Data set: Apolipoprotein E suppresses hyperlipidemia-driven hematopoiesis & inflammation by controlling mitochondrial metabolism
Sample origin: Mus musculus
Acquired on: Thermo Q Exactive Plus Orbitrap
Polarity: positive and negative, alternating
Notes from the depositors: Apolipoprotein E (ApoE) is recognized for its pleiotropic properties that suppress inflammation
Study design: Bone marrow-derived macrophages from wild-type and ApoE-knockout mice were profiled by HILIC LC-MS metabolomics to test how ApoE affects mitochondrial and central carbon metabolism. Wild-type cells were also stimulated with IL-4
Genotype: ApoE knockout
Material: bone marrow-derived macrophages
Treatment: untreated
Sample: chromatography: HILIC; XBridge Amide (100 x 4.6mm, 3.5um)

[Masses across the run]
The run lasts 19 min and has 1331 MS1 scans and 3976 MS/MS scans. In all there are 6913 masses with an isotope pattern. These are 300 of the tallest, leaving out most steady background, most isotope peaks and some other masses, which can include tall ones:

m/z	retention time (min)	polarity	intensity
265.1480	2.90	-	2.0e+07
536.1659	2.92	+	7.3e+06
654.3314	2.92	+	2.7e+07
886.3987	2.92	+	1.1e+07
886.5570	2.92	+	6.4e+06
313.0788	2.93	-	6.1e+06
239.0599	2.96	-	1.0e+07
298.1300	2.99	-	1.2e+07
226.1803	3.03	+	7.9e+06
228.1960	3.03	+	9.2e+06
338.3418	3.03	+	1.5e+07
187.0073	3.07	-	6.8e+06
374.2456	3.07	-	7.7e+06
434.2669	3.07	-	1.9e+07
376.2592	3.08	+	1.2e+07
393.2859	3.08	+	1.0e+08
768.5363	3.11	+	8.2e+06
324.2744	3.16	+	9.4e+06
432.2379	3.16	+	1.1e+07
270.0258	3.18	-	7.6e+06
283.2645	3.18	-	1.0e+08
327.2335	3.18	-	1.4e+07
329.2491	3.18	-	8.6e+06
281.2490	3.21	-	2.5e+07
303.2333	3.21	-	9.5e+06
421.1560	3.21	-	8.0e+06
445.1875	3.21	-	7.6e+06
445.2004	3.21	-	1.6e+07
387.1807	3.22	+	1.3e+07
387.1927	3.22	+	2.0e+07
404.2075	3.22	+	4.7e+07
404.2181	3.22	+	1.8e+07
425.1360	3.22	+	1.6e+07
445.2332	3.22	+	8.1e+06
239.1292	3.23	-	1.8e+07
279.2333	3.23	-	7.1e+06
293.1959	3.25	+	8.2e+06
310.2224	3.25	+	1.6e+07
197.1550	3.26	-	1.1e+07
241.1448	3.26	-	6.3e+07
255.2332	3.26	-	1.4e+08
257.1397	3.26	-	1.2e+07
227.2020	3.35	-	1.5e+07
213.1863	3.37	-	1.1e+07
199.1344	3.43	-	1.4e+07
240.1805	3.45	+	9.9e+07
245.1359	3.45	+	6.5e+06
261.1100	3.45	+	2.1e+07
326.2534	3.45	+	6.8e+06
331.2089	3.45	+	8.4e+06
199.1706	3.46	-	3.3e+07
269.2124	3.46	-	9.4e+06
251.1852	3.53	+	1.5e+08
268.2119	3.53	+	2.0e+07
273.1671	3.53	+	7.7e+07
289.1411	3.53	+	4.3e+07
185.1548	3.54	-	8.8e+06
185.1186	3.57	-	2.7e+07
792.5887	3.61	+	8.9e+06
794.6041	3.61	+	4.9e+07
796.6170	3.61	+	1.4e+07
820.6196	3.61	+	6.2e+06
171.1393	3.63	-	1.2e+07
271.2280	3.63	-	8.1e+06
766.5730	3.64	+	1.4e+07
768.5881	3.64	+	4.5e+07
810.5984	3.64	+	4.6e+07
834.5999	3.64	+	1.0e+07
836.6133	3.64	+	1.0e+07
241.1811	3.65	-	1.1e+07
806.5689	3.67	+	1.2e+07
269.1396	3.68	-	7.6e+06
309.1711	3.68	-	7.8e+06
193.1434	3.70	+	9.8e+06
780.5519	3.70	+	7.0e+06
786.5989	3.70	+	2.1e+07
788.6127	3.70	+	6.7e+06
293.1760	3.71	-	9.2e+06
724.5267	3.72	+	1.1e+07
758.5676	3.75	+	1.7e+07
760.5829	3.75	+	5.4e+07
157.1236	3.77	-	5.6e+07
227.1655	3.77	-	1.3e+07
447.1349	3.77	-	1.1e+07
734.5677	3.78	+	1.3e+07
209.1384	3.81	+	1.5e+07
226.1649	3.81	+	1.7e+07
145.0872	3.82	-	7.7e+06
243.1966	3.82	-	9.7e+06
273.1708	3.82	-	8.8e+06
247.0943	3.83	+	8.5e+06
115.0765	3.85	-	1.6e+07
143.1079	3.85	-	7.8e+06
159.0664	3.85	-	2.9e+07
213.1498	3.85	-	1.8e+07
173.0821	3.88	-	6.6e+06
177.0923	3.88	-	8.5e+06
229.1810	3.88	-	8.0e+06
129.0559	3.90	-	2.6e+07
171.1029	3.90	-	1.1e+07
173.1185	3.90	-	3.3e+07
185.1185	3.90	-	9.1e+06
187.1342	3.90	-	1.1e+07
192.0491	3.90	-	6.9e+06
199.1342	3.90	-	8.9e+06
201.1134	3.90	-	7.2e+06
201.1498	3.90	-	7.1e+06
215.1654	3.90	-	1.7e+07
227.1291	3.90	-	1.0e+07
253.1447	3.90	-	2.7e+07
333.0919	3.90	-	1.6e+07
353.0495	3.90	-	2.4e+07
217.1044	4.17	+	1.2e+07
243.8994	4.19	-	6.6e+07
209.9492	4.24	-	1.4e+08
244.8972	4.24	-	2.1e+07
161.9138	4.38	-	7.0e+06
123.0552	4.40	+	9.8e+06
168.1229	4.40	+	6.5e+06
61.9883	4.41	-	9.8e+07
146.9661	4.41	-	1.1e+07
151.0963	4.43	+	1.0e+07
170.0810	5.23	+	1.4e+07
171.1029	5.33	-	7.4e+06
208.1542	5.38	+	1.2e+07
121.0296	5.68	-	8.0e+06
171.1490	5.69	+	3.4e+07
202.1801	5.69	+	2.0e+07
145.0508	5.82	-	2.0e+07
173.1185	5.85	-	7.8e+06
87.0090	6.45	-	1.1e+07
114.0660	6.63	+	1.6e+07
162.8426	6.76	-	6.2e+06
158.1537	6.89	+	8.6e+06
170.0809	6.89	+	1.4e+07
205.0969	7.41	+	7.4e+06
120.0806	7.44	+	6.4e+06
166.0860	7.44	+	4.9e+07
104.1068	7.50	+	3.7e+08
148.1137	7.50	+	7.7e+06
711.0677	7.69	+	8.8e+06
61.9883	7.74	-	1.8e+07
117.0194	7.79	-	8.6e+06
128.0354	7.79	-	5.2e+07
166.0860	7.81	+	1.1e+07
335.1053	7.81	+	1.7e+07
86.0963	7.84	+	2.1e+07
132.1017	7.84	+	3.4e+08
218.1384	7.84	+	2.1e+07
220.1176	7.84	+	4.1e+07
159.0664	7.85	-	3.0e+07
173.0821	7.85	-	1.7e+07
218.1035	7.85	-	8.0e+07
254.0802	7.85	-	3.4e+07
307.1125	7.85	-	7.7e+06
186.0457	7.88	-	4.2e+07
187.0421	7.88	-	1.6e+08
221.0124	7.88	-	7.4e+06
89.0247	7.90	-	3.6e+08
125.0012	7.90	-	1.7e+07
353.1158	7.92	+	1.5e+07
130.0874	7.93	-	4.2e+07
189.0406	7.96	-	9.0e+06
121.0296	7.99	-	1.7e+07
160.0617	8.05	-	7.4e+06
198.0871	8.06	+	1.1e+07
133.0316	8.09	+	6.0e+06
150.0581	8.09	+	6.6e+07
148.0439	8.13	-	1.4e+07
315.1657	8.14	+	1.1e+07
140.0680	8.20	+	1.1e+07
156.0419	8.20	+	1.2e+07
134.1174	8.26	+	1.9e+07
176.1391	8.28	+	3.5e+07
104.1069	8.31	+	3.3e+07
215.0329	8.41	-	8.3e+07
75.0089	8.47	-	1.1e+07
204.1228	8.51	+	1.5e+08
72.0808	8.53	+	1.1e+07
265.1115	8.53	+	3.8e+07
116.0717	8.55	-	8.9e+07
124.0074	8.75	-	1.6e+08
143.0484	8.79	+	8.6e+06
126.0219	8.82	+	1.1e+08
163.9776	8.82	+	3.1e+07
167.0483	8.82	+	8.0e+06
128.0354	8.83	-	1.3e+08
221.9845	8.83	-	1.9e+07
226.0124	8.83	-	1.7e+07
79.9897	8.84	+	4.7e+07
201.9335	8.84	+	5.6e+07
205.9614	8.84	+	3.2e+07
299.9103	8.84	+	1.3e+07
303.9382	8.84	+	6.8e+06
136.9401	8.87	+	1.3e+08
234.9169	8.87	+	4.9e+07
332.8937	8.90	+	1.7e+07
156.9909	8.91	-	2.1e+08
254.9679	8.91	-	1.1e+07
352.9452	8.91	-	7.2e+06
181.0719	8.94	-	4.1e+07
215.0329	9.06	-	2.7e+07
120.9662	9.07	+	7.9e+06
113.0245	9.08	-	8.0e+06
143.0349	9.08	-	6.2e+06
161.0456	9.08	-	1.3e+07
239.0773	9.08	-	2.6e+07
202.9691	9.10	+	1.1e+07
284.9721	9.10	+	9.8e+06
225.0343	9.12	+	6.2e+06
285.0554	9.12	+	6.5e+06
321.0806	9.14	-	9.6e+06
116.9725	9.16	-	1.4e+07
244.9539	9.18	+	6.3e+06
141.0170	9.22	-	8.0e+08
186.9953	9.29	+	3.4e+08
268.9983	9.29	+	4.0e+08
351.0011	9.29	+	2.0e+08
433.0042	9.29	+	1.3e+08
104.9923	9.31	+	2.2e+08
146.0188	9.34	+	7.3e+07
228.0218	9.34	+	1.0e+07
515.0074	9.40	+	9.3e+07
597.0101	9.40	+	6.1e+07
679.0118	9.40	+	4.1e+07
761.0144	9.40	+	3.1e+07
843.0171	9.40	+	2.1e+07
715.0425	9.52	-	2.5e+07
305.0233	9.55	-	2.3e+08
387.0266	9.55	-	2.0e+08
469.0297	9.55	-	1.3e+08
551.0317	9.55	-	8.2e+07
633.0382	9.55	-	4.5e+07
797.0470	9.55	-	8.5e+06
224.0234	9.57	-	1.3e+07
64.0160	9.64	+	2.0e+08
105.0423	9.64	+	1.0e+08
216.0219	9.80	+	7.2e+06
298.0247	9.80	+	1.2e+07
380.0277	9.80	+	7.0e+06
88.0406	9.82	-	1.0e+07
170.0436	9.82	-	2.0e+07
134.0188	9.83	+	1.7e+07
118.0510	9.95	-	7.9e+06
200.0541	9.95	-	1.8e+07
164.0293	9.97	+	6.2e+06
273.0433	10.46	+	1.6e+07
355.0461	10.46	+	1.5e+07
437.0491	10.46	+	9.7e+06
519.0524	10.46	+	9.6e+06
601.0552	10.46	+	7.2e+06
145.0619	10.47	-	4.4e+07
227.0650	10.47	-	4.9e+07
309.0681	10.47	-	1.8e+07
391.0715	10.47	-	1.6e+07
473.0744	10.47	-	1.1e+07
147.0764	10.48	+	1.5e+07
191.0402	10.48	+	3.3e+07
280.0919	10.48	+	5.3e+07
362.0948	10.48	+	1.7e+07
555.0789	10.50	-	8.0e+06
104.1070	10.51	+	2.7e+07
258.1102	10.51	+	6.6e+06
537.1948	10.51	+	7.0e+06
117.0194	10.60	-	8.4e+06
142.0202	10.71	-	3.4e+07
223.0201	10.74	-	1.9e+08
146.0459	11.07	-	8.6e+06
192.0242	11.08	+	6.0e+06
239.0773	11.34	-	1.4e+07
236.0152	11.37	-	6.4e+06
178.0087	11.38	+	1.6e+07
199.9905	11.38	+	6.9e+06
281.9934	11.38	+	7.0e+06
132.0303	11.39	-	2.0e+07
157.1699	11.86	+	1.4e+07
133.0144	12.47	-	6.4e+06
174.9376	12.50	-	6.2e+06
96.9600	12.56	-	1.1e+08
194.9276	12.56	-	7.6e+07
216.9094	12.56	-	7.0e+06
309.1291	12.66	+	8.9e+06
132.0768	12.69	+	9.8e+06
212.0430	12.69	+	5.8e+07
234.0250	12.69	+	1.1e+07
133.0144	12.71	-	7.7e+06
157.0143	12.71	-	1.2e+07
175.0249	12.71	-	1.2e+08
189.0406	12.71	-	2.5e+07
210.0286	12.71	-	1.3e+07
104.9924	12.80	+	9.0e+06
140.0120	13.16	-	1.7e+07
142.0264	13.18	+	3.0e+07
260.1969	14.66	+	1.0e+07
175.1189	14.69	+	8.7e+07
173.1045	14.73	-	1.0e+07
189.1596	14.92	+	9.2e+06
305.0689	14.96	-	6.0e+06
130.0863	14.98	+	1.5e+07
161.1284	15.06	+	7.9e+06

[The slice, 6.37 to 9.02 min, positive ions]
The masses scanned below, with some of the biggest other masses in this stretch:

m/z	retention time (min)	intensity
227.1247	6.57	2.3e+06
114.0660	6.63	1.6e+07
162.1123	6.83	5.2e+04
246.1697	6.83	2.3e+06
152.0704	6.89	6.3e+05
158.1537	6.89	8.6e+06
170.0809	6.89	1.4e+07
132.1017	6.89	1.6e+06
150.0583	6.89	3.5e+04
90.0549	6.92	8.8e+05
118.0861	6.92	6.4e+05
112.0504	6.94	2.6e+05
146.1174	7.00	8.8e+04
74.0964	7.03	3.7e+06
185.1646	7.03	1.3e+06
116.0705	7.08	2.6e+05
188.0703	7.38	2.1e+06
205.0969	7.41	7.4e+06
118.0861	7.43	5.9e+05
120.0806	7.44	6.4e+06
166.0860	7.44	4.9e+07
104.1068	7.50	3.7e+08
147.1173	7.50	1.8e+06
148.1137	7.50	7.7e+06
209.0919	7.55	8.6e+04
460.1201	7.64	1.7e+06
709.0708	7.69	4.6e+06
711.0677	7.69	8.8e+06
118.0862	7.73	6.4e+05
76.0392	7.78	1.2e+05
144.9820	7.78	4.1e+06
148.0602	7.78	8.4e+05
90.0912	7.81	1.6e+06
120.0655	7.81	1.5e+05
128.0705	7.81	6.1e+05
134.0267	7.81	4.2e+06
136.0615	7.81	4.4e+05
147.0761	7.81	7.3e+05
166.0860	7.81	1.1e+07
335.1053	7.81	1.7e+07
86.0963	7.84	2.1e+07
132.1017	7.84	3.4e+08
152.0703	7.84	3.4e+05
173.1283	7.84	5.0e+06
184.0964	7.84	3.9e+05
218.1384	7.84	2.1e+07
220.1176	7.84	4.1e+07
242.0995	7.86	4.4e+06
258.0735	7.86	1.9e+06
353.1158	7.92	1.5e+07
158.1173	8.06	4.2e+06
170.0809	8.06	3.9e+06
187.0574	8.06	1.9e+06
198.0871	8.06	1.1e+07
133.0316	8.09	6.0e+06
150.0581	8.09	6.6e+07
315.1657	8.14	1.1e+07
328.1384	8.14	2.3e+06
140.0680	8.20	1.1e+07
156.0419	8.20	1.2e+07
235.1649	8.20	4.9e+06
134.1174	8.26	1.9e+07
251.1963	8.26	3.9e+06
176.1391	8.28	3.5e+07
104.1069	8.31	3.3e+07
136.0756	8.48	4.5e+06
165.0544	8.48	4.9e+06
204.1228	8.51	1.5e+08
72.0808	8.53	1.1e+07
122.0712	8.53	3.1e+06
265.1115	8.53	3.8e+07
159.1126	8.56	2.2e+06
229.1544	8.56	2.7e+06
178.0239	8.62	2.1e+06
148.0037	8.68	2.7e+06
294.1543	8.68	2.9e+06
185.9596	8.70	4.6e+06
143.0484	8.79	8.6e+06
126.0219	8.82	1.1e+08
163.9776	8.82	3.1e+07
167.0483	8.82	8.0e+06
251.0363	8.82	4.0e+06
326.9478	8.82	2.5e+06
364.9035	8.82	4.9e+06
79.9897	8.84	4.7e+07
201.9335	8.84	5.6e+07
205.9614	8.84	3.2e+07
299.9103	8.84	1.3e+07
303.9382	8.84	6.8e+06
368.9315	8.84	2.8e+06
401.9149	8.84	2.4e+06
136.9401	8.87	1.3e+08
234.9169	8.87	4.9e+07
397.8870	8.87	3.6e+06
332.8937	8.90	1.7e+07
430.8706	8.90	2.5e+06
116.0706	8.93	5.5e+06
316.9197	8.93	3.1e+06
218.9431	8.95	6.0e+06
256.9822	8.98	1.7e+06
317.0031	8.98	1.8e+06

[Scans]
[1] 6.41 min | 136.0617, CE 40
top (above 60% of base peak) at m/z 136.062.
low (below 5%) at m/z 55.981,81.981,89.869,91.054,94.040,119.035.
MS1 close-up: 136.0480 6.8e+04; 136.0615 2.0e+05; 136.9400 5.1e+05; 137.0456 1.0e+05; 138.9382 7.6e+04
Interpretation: Precursor loses NH3 to 119.035. Composition C5H6N5+; not identified further.

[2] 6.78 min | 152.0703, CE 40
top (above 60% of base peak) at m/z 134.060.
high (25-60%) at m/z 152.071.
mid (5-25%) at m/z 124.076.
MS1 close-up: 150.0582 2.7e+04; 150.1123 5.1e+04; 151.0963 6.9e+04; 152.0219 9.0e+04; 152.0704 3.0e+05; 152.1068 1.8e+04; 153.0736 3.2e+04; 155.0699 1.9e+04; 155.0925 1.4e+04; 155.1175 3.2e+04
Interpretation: Composition C8H10NO2+; not identified further.

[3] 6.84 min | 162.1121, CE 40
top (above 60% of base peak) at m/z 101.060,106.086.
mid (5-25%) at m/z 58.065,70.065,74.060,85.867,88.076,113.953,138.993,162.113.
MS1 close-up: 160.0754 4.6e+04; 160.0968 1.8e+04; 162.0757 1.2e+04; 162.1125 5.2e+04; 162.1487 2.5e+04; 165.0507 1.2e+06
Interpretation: Best ion formula, uncertain: C7H16NO3+.

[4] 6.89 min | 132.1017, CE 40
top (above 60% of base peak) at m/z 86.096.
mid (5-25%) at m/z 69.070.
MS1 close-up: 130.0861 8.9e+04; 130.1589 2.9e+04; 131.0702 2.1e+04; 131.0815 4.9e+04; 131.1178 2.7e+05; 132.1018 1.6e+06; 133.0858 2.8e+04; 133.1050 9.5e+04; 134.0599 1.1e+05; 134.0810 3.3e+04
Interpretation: Precursor loses CH2O2 to 86.096. [M+H]+ of C6H13NO2; a weak lead is Isoleucine, CCC(C)C(N)C(=O)O or something close to it.
Structure candidates for C6H13NO2 [M+H]+, most likely first: Isoleucine, CCC(C)C(N)C(=O)O (32%); Leucine, CC(C)CC(N)C(=O)O (9%); Norleucine, CCCCC(N)C(=O)O (3%); something else (56%)

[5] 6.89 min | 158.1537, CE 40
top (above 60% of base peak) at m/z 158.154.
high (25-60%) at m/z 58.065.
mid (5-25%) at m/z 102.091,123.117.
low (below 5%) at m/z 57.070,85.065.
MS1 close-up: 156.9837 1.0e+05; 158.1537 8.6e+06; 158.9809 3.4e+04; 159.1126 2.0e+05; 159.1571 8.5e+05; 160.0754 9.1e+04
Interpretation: Precursor loses H2O + NH3 to 123.117, C4H8 to 102.091. Likely 2,2,6,6-Tetramethyl-4-piperidinol, CC1(C)CC(O)CC(C)(C)N1 (C9H19NO, [M+H]+).
Structure candidates for C9H19NO [M+H]+, most likely first: 2,2,6,6-Tetramethyl-4-piperidinol, CC1(C)CC(O)CC(C)(C)N1 (77%); something else (23%)

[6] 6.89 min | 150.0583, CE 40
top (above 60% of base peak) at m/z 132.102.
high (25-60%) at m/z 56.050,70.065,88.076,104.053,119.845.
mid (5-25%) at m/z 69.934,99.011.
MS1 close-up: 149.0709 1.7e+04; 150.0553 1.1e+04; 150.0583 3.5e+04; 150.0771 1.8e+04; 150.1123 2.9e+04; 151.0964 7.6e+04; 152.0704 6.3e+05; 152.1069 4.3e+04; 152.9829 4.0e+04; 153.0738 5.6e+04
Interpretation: Precursor loses CH2O2 to 104.053. Composition C5H12NO2S+; not identified further. The spectrum may be mixed.

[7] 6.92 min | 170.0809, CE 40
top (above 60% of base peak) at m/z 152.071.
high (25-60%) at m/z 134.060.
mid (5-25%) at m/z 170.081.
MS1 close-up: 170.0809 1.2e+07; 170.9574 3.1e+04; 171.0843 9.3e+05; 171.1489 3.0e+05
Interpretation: Precursor loses H2O to 152.071, 2 H2O to 134.060. Likely pyridoxine, Cc1ncc(CO)c(CO)c1O or a close isomer (C8H11NO3, [M+H]+).
Structure candidates for C8H11NO3 [M+H]+, most likely first: pyridoxine, Cc1ncc(CO)c(CO)c1O (46%); something else (54%)

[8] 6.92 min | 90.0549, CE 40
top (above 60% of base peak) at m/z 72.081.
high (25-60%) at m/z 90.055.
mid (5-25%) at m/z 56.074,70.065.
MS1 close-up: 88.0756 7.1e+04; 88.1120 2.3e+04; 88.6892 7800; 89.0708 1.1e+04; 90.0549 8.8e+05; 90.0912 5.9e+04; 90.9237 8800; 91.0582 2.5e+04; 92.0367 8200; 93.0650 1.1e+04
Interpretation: Best ion formula, uncertain: C3H8NO2+. Some main peaks are unassigned, so the spectrum may be mixed.

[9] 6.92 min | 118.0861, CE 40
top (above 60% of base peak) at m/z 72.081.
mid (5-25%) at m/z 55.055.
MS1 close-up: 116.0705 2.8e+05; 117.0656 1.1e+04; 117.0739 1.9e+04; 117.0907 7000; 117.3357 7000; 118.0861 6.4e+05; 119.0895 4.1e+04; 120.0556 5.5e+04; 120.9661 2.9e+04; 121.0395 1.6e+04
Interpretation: Composition C5H12NO2+; not identified further.

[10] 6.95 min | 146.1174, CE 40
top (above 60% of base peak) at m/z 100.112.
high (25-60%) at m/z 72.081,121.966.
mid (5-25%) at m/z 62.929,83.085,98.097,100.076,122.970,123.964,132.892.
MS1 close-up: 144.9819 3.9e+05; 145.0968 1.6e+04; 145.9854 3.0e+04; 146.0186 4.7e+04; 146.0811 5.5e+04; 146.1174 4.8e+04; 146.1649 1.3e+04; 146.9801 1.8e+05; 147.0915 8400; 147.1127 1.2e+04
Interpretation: Composition C7H16NO2+; not identified further.

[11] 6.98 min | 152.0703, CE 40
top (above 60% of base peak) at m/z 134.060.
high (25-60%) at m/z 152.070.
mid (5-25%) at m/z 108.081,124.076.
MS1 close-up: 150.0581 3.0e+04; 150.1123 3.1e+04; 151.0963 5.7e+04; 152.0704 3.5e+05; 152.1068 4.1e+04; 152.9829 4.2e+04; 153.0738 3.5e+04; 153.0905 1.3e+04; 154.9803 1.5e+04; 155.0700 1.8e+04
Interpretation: Appears at about the same time as scan 7, and the two masses fit one molecule, C8H11NO3, as [M+H]+ there and [M+H-H2O]+ here. That would make the ion C8H10NO2+.

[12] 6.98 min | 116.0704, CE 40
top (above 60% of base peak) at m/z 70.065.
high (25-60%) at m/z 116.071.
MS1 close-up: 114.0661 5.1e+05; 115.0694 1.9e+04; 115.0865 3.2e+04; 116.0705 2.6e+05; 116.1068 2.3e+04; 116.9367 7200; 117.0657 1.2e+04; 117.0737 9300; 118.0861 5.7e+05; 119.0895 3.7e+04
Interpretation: Precursor loses CH2O2 to 70.065. Likely Proline, O=C(O)C1CCCN1 or a close isomer (C5H9NO2, [M+H]+).
Structure candidates for C5H9NO2 [M+H]+, most likely first: Proline, O=C(O)C1CCCN1 (49%); something else (51%)

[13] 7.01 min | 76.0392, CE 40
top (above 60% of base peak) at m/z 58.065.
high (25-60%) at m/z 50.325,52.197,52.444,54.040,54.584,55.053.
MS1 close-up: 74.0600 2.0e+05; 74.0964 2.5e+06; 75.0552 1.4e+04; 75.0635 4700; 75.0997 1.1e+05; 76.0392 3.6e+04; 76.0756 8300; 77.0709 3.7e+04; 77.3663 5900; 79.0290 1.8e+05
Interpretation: Best ion formula, uncertain: C2H6NO2+. Some main peaks are unassigned, so the spectrum may be mixed.

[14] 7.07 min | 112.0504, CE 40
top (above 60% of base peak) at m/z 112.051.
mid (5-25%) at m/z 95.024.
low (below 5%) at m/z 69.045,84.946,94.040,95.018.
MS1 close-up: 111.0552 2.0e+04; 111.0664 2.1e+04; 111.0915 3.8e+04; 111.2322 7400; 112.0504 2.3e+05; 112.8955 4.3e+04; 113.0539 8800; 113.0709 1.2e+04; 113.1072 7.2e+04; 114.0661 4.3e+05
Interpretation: Precursor loses NH3 to 95.024, H2O to 94.040, HNCO to 69.045. Tentatively Cytosine, N=c1ccnc(O)[nH]1 (C4H5N3O, [M+H]+).
Structure candidates for C4H5N3O [M+H]+, most likely first: Cytosine, N=c1ccnc(O)[nH]1 (51%); 4-methanimidoyl-1,3-dihydroimidazol-2-one, N=Cc1c[nH]c(=O)[nH]1 (8%); Isocytosine, Nc1nc(=O)cc[nH]1 (3%); something else (38%)

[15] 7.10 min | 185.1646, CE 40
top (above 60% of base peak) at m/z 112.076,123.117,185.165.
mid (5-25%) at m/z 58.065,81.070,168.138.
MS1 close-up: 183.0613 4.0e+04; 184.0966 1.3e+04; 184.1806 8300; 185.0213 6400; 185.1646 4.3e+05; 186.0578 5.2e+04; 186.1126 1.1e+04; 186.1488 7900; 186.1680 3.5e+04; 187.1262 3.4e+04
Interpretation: Composition C10H21N2O+; not identified further.

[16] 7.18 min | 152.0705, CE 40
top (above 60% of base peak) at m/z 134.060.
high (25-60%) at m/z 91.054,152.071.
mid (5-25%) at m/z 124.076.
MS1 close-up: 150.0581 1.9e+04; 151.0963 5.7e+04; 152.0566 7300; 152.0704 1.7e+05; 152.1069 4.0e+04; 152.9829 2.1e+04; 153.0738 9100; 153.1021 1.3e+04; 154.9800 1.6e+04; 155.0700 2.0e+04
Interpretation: This mass peaks at the same time as that of scan 7, and the two masses fit one molecule, C8H11NO3, as [M+H]+ there and [M+H-H2O]+ here. That would make the ion C8H10NO2+.

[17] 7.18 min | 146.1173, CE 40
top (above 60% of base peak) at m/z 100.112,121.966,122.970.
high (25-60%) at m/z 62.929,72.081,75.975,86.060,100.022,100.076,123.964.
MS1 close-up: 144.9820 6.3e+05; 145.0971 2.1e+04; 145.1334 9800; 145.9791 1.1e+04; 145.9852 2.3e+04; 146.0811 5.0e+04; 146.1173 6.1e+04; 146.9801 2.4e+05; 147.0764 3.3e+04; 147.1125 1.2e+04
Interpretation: Precursor loses CH2O2 to 100.112, C2H6O to 100.076. Composition C7H16NO2+; not identified further. The spectrum may be mixed.

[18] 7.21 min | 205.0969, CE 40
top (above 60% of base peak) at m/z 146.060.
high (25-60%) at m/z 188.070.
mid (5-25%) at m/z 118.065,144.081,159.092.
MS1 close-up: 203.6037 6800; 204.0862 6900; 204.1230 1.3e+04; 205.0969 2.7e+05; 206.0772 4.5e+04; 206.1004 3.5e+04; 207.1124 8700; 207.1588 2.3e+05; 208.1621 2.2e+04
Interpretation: Level 2: Tryptophan | C11H12N2O2 | [M+H]+ | NC(Cc1c[nH]c2ccccc12)C(=O)O Stereochemistry is not determined.

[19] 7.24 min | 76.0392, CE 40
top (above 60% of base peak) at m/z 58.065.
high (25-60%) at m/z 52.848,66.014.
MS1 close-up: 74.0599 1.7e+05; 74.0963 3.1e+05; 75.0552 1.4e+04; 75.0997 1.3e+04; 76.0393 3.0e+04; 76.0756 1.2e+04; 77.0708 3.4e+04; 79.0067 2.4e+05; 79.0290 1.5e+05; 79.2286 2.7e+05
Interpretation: Best ion formula, uncertain: C2H6NO2+. A better scan would help confirm this. Some main peaks are unassigned, so the spectrum may be mixed.

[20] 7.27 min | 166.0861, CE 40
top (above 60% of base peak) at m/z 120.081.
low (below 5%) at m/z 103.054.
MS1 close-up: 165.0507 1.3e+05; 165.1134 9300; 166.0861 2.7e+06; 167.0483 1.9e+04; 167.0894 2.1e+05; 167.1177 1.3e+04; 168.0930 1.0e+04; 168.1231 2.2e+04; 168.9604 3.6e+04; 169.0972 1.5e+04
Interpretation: Phenylalanine, C9H11NO2, [M+H]+, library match (level 2). SMILES c1ccccc1CC(N)C(=O)O Regioisomers cannot be ruled out by MS2.

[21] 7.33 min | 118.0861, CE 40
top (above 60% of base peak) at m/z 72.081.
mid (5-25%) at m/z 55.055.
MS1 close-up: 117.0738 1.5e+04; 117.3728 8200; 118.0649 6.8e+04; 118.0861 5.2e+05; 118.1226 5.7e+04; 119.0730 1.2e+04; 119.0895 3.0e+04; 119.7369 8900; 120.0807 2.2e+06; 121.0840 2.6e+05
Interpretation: Composition C5H12NO2+; not identified further. Likely class: Carboxylic acids and derivatives.

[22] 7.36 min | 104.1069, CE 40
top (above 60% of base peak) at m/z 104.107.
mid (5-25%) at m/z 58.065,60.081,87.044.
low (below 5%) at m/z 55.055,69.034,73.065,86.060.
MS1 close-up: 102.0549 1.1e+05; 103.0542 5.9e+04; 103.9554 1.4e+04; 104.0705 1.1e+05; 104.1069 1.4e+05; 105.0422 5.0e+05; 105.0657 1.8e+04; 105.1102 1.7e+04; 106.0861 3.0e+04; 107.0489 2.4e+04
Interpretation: Precursor loses CH5N to 73.065, C2H6O to 58.065. Tentatively Choline, C[N+](C)(C)CCO (C5H14NO, [M]+).
Structure candidates for C5H14NO [M]+, most likely first: Choline, C[N+](C)(C)CCO (59%); something else (41%)

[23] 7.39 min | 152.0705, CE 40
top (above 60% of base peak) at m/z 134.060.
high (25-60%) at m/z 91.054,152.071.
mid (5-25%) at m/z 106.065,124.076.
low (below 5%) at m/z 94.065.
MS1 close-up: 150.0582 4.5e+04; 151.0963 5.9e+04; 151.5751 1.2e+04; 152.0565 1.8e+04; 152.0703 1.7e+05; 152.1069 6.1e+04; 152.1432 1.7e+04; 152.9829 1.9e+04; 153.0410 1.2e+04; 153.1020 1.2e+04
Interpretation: This mass peaks at the same time as that of scan 7, and together they fit one molecule, C8H11NO3, as [M+H]+ there and [M+H-H2O]+ here. That would make the ion C8H10NO2+.

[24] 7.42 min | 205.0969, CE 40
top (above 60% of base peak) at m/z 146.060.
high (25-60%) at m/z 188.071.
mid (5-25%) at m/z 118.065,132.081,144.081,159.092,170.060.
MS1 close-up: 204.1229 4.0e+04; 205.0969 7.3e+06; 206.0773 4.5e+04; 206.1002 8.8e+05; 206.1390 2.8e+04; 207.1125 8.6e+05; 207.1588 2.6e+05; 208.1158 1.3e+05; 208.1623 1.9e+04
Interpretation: [M+H]+, C11H12N2O2, c1ccc2c(CC(N)C(=O)O)c[nH]c2c1, Tryptophan [level 2] Isomers are not excluded.

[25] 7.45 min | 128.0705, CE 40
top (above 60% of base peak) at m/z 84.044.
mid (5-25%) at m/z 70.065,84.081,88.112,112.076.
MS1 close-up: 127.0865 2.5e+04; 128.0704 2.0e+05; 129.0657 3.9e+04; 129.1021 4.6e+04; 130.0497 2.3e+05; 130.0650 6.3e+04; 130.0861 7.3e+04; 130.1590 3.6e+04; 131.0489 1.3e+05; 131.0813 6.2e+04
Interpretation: Composition C6H10NO2+; not identified further.

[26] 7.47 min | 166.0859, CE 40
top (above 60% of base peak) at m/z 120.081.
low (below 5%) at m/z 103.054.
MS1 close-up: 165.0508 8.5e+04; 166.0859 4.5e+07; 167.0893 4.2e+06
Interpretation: C9H11NO2, seen as [M+H]+. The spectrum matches Phenylalanine, NC(Cc1ccccc1)C(=O)O (MSI level 2). Isomers are not excluded.

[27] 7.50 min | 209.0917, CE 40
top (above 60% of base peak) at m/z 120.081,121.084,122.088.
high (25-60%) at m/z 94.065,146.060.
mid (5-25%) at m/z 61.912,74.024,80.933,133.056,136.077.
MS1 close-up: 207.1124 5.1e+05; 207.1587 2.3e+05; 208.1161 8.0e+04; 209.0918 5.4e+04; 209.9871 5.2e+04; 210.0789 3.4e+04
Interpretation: Likely Kynurenine, Nc1ccccc1C(=O)CC(N)C(=O)O (C10H12N2O3, [M+H]+).
Structure candidates for C10H12N2O3 [M+H]+, most likely first: Kynurenine, Nc1ccccc1C(=O)CC(N)C(=O)O (83%); something else (17%)

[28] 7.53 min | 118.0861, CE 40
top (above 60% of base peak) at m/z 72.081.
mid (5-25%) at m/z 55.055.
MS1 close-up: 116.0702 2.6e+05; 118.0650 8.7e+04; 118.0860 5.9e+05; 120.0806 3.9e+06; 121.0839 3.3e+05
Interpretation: Composition C5H12NO2+; not identified further. Likely class: Carboxylic acids and derivatives.

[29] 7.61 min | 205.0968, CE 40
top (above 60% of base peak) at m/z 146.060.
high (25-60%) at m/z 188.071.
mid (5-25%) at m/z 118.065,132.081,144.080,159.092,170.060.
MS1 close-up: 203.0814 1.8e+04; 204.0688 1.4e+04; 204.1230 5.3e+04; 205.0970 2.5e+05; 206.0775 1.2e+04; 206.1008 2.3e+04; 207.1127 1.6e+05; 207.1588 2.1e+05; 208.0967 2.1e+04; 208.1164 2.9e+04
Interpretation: [M+H]+, C11H12N2O2, NC(Cc1c[nH]c2ccccc12)C(=O)O, Tryptophan [level 2]

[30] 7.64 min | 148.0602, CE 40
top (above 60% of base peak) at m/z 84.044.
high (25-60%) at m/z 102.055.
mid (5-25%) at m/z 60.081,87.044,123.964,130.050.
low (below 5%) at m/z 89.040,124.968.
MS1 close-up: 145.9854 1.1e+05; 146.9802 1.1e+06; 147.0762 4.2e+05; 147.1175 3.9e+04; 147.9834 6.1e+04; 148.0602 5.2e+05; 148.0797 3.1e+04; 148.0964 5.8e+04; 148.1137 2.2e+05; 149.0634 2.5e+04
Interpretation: [M+H]+ of glutamic acid (C5H9NO4); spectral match. C(=O)(O)CCC(N)C(=O)O Isomers are not excluded.

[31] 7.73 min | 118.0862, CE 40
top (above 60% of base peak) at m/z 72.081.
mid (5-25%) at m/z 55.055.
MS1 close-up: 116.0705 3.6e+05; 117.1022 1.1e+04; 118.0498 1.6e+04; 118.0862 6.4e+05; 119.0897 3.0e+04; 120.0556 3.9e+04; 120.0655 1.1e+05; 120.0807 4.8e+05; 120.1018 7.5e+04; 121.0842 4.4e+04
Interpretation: Composition C5H12NO2+; not identified further.

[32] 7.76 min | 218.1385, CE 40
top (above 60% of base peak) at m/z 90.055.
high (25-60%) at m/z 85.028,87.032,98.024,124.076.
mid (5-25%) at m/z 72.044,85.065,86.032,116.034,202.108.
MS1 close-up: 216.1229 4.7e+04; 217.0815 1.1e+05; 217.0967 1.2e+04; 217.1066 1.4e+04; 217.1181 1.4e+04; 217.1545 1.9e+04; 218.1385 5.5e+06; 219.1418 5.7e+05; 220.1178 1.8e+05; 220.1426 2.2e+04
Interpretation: Composition C10H20NO4+; not identified further.

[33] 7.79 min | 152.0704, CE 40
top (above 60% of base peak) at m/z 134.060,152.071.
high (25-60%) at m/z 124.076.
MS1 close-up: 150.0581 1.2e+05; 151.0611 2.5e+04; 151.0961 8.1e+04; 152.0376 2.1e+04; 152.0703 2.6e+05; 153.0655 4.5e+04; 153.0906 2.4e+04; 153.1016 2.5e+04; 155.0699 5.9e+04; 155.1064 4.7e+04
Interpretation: Composition C8H10NO2+; not identified further.

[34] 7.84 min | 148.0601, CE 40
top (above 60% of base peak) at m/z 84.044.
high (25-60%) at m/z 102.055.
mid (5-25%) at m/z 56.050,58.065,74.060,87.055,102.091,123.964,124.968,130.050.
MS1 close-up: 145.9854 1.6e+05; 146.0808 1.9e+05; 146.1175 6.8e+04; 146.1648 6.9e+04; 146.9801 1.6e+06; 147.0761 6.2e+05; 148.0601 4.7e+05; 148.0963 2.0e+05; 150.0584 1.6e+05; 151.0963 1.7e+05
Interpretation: C5H9NO4, [M+H]+: glutamic acid or an isomer (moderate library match). NC(CCC(=O)O)C(=O)O

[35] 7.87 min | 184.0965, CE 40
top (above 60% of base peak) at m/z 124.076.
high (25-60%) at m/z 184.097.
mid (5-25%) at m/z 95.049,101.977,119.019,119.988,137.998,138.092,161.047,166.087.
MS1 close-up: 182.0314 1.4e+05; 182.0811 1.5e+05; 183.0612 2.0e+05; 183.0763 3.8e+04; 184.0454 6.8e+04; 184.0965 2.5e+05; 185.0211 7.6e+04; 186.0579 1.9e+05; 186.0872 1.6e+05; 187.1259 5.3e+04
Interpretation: Composition C9H14NO3+; not identified further.

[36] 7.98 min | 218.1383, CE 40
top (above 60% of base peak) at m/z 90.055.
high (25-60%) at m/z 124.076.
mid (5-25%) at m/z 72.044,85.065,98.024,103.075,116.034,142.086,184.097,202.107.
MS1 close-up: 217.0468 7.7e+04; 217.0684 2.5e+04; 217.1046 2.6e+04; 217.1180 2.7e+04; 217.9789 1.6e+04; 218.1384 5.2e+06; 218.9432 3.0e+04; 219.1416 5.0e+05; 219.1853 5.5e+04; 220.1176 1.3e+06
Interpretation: Composition C10H20NO4+; not identified further.

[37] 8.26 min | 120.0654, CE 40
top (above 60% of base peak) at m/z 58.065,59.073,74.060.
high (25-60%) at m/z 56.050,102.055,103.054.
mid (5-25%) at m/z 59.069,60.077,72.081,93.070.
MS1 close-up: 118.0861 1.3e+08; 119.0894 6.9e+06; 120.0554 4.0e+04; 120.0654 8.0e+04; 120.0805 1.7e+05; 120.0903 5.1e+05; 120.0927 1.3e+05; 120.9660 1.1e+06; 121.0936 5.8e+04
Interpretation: C4H10NO3+; most likely C4H9NO3 as [M+H]+. No structure assigned.
Structure candidates for C4H9NO3 [M+H]+, most likely first: threonine, CC(O)C(N)C(=O)O (38%); N-Methylserine, CNC(CO)C(=O)O (4%); something else (58%)

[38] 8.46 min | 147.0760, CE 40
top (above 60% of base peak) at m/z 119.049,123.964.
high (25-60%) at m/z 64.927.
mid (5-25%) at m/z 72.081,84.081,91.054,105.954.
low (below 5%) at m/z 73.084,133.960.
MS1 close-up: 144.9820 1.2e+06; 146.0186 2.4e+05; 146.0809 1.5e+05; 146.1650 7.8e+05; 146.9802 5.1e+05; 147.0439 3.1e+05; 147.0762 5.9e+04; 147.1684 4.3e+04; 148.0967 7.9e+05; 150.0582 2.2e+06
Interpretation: Composition C5H11N2O3+; not identified further. Some main peaks are unassigned, so the spectrum may be mixed. The spectrum may be mixed.

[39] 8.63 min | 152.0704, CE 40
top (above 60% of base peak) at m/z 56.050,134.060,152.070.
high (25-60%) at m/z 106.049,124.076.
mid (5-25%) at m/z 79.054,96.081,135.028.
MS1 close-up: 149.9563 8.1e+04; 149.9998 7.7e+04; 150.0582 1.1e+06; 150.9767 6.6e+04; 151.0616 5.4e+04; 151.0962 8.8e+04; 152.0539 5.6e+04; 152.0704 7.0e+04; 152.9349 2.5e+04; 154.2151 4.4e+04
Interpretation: Precursor loses H2O to 134.060, CO to 124.076. Composition C8H10NO2+; not identified further.

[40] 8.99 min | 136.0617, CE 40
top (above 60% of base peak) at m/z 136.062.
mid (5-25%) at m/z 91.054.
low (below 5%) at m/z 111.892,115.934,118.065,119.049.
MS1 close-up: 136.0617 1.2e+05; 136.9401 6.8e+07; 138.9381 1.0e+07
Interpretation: Best ion formula, uncertain: C5H6N5+.

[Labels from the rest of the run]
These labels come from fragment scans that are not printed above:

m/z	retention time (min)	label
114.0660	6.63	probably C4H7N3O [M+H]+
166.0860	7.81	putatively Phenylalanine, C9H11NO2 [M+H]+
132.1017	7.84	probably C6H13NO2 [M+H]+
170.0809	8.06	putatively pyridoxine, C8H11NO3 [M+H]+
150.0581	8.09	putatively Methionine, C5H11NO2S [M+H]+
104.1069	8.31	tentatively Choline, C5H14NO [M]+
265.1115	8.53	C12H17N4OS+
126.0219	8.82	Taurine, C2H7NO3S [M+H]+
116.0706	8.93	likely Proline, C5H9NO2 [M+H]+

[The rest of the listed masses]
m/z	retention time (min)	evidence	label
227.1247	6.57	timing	probably [2M+H]+ of the molecule that gives 114.0660 (C4H7N3O)
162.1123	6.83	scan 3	tentatively C7H16NO3+
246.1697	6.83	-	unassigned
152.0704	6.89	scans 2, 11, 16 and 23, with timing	probably [M+H-H2O]+ of the molecule that gives 170.0809 (likely pyridoxine or an isomer)
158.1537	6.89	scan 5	likely 2,2,6,6-Tetramethyl-4-piperidinol, C9H19NO [M+H]+, usually a lab contaminant
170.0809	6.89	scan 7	likely pyridoxine or an isomer, C8H11NO3 [M+H]+
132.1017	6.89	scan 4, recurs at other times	tentatively Isoleucine or an isomer, C6H13NO2 [M+H]+ (perhaps background, or a peak's tail)
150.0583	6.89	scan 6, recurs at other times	probably C5H12NO2S+ (the spectrum may be mixed) (perhaps background, or a peak's tail)
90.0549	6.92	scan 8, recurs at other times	tentatively C3H8NO2+ (the spectrum may be mixed) (perhaps background, or a peak's tail)
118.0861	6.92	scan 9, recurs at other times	C5H12NO2+ (perhaps background, or a peak's tail)
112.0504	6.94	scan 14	tentatively Cytosine, C4H5N3O [M+H]+
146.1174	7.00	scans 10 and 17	C7H16NO2+
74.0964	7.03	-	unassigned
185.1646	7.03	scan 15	C10H21N2O+
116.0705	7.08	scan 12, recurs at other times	likely Proline or an isomer, C5H9NO2 [M+H]+ (perhaps background, or a peak's tail)
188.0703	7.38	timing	probably [M+H-NH3]+ of the molecule that gives 205.0969 (putatively Tryptophan)
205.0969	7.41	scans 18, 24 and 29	putatively Tryptophan, C11H12N2O2 [M+H]+
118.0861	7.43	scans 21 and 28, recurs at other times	C5H12NO2+ (perhaps background, or a peak's tail)
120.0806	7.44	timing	probably an in-source fragment of the molecule that gives 166.0860 (putatively Phenylalanine)
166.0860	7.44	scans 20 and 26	putatively Phenylalanine, C9H11NO2 [M+H]+
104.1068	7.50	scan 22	tentatively Choline, C5H14NO [M]+
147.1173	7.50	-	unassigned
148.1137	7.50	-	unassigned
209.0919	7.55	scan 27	likely Kynurenine, C10H12N2O3 [M+H]+
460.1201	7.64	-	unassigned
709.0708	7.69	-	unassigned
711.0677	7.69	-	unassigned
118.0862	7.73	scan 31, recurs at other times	C5H12NO2+ (perhaps background, or a peak's tail)
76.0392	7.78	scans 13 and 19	tentatively C2H6NO2+ (the spectrum may be mixed)
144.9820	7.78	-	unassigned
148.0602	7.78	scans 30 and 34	putatively glutamic acid, C5H9NO4 [M+H]+
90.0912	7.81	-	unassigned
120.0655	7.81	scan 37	probably C4H9NO3 [M+H]+
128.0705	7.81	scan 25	C6H10NO2+
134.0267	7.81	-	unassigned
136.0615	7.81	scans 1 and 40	probably C5H6N5+
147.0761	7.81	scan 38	probably C5H11N2O3+ (the spectrum may be mixed)
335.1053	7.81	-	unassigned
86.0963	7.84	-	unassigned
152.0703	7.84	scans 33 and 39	C8H10NO2+
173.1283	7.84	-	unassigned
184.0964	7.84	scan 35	C9H14NO3+
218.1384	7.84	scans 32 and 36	C10H20NO4+
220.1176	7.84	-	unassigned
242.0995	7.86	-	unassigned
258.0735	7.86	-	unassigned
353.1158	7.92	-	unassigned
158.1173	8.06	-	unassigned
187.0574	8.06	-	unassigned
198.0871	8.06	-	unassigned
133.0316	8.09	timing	probably [M+H-NH3]+ of the molecule that gives 150.0581 (putatively Methionine)
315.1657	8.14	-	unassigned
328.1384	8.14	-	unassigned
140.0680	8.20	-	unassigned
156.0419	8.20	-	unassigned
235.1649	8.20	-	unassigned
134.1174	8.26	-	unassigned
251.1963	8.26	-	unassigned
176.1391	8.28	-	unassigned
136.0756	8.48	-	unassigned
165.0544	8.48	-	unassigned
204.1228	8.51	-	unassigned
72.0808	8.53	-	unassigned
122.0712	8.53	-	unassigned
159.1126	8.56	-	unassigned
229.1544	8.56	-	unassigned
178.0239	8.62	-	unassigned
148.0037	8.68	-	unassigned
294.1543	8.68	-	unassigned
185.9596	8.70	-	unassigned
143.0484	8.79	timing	probably [M+NH4]+ of the molecule that gives 126.0219 (Taurine)
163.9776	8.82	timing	probably [M+K]+ of the molecule that gives 126.0219 (Taurine)
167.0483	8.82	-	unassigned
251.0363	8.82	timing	probably [2M+H]+ of the molecule that gives 126.0219 (Taurine)
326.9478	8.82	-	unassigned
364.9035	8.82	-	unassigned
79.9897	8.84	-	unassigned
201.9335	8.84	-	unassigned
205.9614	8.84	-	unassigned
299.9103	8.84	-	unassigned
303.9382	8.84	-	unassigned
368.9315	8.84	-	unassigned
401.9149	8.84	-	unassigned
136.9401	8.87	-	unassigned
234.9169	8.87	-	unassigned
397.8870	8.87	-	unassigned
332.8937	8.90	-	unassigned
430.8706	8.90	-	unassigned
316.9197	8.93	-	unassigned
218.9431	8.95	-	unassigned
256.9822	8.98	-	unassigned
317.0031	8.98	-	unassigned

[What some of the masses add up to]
- At 6.63 min, 2 masses probably come from one molecule, C4H7N3O: 114.0660 [M+H]+ and 227.1247 [2M+H]+.
- At 6.89 min, 2 masses probably come from one molecule, likely pyridoxine or an isomer (C8H11NO3): 170.0809 [M+H]+ and 152.0704 [M+H-H2O]+.
- At 7.41 min, 2 masses probably come from one molecule, putatively Tryptophan (C11H12N2O2): 205.0969 [M+H]+ and 188.0703 [M+H-NH3]+.
- At 7.44 min, 2 masses probably come from one molecule, putatively Phenylalanine (C9H11NO2): 166.0860 [M+H]+ and 120.0806 fragment.
- At 8.09 min, 2 masses probably come from one molecule, putatively Methionine (C5H11NO2S): 150.0581 [M+H]+ and 133.0316 [M+H-NH3]+.
- At 8.82 min, 4 masses probably come from one molecule, Taurine (C2H7NO3S): 126.0219 [M+H]+, 143.0484 [M+NH4]+, 163.9776 [M+K]+ and 251.0363 [2M+H]+.